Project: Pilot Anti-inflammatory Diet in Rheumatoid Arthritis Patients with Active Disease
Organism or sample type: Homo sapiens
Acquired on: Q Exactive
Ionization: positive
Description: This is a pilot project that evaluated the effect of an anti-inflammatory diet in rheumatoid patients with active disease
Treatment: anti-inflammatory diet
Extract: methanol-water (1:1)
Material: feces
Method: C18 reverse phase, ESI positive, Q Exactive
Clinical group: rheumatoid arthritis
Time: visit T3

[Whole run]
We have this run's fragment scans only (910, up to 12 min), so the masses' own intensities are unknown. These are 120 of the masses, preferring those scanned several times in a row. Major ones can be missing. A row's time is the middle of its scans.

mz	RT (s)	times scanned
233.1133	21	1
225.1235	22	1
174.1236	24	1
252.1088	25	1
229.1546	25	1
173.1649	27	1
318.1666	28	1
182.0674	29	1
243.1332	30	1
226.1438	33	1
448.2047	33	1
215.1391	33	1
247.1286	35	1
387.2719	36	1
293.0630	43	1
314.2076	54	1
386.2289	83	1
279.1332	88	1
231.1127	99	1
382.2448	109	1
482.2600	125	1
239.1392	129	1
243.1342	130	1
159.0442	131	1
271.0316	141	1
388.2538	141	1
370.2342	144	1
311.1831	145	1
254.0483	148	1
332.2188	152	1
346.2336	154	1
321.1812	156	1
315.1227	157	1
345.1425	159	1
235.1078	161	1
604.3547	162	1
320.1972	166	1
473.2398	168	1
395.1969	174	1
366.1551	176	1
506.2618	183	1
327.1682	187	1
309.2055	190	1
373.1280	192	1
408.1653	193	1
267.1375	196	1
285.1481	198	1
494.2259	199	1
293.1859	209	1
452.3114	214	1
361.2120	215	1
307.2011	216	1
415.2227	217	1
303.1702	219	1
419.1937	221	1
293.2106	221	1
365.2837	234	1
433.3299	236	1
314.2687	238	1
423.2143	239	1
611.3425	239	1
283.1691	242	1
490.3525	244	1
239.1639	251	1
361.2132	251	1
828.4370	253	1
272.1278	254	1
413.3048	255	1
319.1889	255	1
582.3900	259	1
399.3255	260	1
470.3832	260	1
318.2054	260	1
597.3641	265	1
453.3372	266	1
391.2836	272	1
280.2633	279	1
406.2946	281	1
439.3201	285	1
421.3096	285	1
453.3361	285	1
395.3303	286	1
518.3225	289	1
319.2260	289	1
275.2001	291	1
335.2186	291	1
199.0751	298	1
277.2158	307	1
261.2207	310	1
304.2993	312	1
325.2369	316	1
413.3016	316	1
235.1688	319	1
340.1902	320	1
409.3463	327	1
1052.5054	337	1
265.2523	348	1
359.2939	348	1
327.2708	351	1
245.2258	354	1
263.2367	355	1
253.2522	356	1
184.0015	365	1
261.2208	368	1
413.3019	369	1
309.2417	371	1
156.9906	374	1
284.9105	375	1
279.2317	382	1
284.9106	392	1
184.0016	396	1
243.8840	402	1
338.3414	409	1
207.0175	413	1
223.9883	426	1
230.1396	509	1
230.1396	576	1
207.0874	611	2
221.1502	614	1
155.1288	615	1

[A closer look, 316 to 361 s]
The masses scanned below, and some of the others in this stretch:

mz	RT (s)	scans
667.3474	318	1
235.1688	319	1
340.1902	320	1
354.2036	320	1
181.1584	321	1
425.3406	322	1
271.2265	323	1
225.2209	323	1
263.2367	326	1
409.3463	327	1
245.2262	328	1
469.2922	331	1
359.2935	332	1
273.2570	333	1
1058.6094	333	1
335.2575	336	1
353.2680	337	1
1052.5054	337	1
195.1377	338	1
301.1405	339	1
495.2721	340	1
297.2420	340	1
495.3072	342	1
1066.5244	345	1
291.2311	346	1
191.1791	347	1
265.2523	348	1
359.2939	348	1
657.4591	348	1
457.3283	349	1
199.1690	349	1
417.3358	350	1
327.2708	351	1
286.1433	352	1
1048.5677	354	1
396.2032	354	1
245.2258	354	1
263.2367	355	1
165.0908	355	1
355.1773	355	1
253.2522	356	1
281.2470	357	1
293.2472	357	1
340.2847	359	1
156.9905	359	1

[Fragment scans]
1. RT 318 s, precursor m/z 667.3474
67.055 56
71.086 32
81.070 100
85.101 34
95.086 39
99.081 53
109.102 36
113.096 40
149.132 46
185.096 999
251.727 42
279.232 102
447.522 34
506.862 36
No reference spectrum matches. Candidate ion formulas, none certain: C38H51O10+ 0.65. If right, neutral C38H50O10, [M+H]+. Fragments with one fitting formula: 81.070 C6H9+, 67.055 C5H7+.

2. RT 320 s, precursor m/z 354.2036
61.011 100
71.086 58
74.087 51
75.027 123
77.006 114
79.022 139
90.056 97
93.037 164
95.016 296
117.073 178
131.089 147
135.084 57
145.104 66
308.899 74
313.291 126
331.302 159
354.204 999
Composition C20H29NNaO3+; not identified further. Another ion of the same compound would help confirm this. Some main peaks are unassigned, so the spectrum may be mixed.

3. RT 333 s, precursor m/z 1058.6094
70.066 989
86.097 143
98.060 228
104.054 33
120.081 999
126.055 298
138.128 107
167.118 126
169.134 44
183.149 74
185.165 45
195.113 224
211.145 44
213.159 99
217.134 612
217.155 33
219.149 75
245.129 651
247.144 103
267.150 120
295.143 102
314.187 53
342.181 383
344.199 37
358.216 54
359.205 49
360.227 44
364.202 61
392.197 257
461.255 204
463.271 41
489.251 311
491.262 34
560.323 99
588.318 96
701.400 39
C56H84N9O9S+; most likely C56H83N9O9S as [M+H]+. No structure assigned. Confidence 0.84. Likely class: Carboxylic acids and derivatives.
Structure candidates for C56H83N9O9S [M+H]+, most likely first:
  Cyclolinopeptide B, CCC(C)C1NC(=O)C(C(C)C)NC(=O)C(Cc2ccccc2)NC(=O)C(Cc2ccccc2)NC(=O)C2CCCN2C(=O)C2CCCN2C(=O)C(C(C)CC)NC(=O)C(CC(C)C)NC(=O)C(CCSC)NC1=O (28%)
  CCC(C)C1NC(=O)C(CCSC)NC(=O)C(C(C)CC)NC(=O)C(C(C)C)NC(=O)C(Cc2ccccc2)NC(=O)C(Cc2ccccc2)NC(=O)C2CCCN2C(=O)C2CCCN2C(=O)C(C(C)CC)NC1=O (4%)
  other (68%)

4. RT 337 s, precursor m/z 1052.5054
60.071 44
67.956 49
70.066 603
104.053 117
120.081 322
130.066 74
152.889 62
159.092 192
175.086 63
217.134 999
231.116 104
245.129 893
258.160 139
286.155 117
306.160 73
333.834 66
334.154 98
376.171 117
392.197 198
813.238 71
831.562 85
C55H74N9O8S2+; most likely C55H73N9O8S2 as [M+H]+. No structure assigned. Confidence 0.85.
Structure candidates for C55H73N9O8S2 [M+H]+, most likely first:
  CCC(C)C1NC(=O)C(CCSC)NC(=O)C(C(C)C)NC(=O)C(Cc2c[nH]c3ccccc23)NC(=O)C(Cc2ccccc2)NC(=O)C(Cc2ccccc2)NC(=O)C2CCCN2C(=O)C(CCSC)NC1=O (in silico) (13%)
  CSCCC1N=C(O)C(CC(C)C)N=C(O)C(CCSC)N=C(O)C(C(C)C)N=C(O)C(Cc2c[nH]c3ccccc23)N=C(O)C(Cc2ccccc2)N=C(O)C(Cc2ccccc2)N=C(O)C2CCCN2C1=O (4%)
  other (83%)

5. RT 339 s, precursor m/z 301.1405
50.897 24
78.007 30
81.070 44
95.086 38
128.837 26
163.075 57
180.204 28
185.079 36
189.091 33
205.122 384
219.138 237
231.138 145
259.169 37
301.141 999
Ion formula probably C16H22NaO4+. A better scan would help confirm this. Confidence 0.80.

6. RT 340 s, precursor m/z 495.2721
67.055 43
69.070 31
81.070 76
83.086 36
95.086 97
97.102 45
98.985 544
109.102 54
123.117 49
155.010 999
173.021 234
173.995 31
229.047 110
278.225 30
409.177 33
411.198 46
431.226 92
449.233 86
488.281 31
Assigned ions: 229.047 C6H14O7P+, 173.021 C3H10O6P+, 155.010 C3H8O5P+, 98.985 H4O4P+. A weak lead: LPG 17:2, C23H43O9P, [M+H]+. Confidence 0.60.

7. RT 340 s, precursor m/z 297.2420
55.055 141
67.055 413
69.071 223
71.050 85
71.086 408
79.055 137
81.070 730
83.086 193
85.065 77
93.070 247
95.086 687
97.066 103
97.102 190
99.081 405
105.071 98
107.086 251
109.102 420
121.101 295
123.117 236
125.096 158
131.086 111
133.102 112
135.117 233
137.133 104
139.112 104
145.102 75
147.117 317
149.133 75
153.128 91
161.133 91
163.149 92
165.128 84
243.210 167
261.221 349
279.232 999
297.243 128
A weak lead: FA 18:1;O2, C18H34O4, [M+H-H2O]+. Confidence 0.55.

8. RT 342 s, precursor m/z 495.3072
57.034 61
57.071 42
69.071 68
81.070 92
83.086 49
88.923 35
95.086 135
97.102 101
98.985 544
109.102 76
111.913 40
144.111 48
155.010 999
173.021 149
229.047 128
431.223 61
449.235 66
C24H48O8P+; most likely C24H47O8P as [M+H]+. No structure assigned. Confidence 0.98.

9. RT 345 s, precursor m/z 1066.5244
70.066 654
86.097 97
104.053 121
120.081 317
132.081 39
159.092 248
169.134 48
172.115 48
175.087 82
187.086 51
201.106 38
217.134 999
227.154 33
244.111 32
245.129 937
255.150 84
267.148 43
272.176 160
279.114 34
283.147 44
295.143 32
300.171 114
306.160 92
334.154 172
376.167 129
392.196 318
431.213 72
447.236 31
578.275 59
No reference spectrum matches. No confident formula. Fragments with one fitting formula: 159.092 C10H11N2+, 120.081 C8H10N+, 86.097 C5H12N+, 70.066 C4H8N+. Often a marker: 159.092 (tryptophan immonium), 120.081 (phenylalanine immonium), 70.066 (proline immonium); isomers are possible.

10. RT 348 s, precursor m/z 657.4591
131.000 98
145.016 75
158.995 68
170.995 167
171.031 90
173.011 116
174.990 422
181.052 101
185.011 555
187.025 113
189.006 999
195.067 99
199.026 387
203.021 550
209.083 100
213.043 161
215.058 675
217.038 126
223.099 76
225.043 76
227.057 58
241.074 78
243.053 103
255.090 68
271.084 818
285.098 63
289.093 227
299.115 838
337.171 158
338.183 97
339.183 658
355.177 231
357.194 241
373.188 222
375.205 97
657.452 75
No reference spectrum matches. Candidate ion formulas, none certain: C35H66N2O7P+ 0.45.

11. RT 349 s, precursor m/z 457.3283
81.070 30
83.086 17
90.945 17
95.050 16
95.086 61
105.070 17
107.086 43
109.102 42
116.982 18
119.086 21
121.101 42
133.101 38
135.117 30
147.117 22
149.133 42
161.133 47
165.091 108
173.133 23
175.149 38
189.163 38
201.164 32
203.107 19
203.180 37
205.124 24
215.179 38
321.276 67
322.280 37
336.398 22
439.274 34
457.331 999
Ion formula probably C27H46NaO4+. Another ion of the same compound would help confirm this. Confidence 0.74.

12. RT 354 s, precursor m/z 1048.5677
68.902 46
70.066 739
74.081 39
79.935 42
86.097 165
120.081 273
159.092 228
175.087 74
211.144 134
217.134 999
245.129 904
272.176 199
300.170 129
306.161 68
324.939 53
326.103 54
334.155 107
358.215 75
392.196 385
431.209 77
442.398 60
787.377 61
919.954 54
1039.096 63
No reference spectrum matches. No confident formula. Fragments with one fitting formula: 159.092 C10H11N2+, 120.081 C8H10N+, 86.097 C5H12N+, 70.066 C4H8N+. Often a marker: 159.092 (tryptophan immonium), 120.081 (phenylalanine immonium), 86.097 (leucine or isoleucine immonium); isomers are possible.

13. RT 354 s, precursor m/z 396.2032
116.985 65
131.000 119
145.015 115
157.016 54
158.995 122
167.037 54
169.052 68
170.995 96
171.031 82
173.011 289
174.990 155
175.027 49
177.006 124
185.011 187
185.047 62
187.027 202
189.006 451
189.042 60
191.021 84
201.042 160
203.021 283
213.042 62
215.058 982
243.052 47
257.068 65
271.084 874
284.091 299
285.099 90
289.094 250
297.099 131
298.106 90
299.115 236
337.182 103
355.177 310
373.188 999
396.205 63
Reads as metal adduct ion. Confidence 0.60.

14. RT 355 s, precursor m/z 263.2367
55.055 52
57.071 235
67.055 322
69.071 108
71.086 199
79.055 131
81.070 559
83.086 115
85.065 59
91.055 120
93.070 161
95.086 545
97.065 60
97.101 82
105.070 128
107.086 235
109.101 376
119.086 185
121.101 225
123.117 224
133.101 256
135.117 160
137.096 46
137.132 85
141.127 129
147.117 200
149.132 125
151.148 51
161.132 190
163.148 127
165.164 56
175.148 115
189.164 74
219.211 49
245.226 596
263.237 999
Fragment formulas: 245.226 C18H29+, 133.101 C10H13+, 109.101 C8H13+, 95.086 C7H11+, 81.070 C6H9+, 67.055 C5H7+. Composition C18H31O+; not identified further. Confidence 1.00.

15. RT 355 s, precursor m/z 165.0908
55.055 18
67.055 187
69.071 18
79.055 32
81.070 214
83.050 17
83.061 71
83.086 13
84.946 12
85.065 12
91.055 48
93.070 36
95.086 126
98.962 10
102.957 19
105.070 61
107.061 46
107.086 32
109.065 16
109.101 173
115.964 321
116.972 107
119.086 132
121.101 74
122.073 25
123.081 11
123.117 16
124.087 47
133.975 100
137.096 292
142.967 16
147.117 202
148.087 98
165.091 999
Fragments: 137.096 C9H13O+, 109.101 C8H13+, 81.070 C6H9+, 67.055 C5H7+. C10H13O2+; most likely C10H12O2 as [M+H]+. No structure assigned. Confidence 0.72.
Structure candidates for C10H12O2 [M+H]+, most likely first:
  2,4,6-trimethylbenzoic acid, Cc1cc(C)c(C(=O)O)c(C)c1 (7%)
  Duroquinone, CC1=C(C)C(=O)C(C)=C(C)C1=O (6%)
  other (87%)

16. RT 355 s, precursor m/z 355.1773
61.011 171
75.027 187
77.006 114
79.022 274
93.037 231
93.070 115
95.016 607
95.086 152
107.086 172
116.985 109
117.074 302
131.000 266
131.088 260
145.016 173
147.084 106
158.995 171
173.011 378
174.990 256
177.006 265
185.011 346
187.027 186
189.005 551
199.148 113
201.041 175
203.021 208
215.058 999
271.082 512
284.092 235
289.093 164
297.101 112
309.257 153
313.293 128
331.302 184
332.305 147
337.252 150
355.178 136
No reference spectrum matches. No confident formula. Fragments with one fitting formula: 107.086 C8H11+, 95.086 C7H11+, 93.070 C7H9+.

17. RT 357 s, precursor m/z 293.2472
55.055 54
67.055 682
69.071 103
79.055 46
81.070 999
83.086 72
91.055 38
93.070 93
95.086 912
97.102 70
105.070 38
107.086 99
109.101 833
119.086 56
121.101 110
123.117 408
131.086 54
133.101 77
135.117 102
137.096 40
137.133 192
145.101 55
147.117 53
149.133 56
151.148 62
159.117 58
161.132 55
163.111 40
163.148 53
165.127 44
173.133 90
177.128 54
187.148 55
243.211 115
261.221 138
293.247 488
Peaks explained: 109.101 C8H13+, 95.086 C7H11+, 81.070 C6H9+, 67.055 C5H7+. A weak lead: FA 18:3 methyl ester, C19H32O2, [M+H]+. Confidence 0.59.

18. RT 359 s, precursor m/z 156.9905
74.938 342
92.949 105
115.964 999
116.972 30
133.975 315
Reads as inorganic or metal-containing ion. Confidence 0.80.

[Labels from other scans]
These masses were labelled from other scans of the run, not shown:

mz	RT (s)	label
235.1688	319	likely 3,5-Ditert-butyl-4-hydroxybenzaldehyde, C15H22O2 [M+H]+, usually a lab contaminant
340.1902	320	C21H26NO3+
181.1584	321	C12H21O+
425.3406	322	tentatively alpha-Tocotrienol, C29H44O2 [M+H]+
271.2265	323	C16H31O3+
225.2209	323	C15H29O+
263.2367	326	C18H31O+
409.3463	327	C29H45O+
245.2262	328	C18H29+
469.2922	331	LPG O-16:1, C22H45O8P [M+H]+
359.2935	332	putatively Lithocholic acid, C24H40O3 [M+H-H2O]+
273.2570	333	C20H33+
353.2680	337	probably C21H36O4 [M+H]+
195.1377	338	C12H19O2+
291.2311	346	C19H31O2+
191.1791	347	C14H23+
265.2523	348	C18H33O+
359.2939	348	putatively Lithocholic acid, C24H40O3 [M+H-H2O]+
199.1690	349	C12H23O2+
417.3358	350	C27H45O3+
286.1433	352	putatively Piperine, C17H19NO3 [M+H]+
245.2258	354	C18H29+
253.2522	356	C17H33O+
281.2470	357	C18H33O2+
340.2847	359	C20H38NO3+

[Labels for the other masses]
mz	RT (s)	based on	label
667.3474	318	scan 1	unlabelled
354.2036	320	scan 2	probably C20H29NNaO3+ (the spectrum may be mixed)
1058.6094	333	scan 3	probably C56H83N9O9S [M+H]+
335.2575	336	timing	probably [M+H-H2O]+ of the molecule that gives 353.2680 (C21H36O4)
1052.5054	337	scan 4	probably C55H73N9O8S2 [M+H]+
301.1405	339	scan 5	tentatively C16H22NaO4+
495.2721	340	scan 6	tentatively LPG 17:2, C23H43O9P [M+H]+
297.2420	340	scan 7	tentatively FA 18:1;O2, C18H34O4 [M+H-H2O]+
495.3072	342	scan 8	probably C24H47O8P [M+H]+
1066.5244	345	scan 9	unlabelled
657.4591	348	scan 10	unlabelled
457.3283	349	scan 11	tentatively C27H46NaO4+
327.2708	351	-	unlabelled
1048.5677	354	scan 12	unlabelled
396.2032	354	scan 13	probably a metal adduct ion
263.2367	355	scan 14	C18H31O+
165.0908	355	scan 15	probably C10H12O2 [M+H]+
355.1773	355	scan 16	unlabelled
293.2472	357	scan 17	tentatively FA 18:3 methyl ester, C19H32O2 [M+H]+
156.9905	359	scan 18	probably an inorganic or metal-containing ion

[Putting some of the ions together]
- At 337 s, 2 masses probably come from one molecule, C21H36O4: 353.2680 [M+H]+ and 335.2575 [M+H-H2O]+.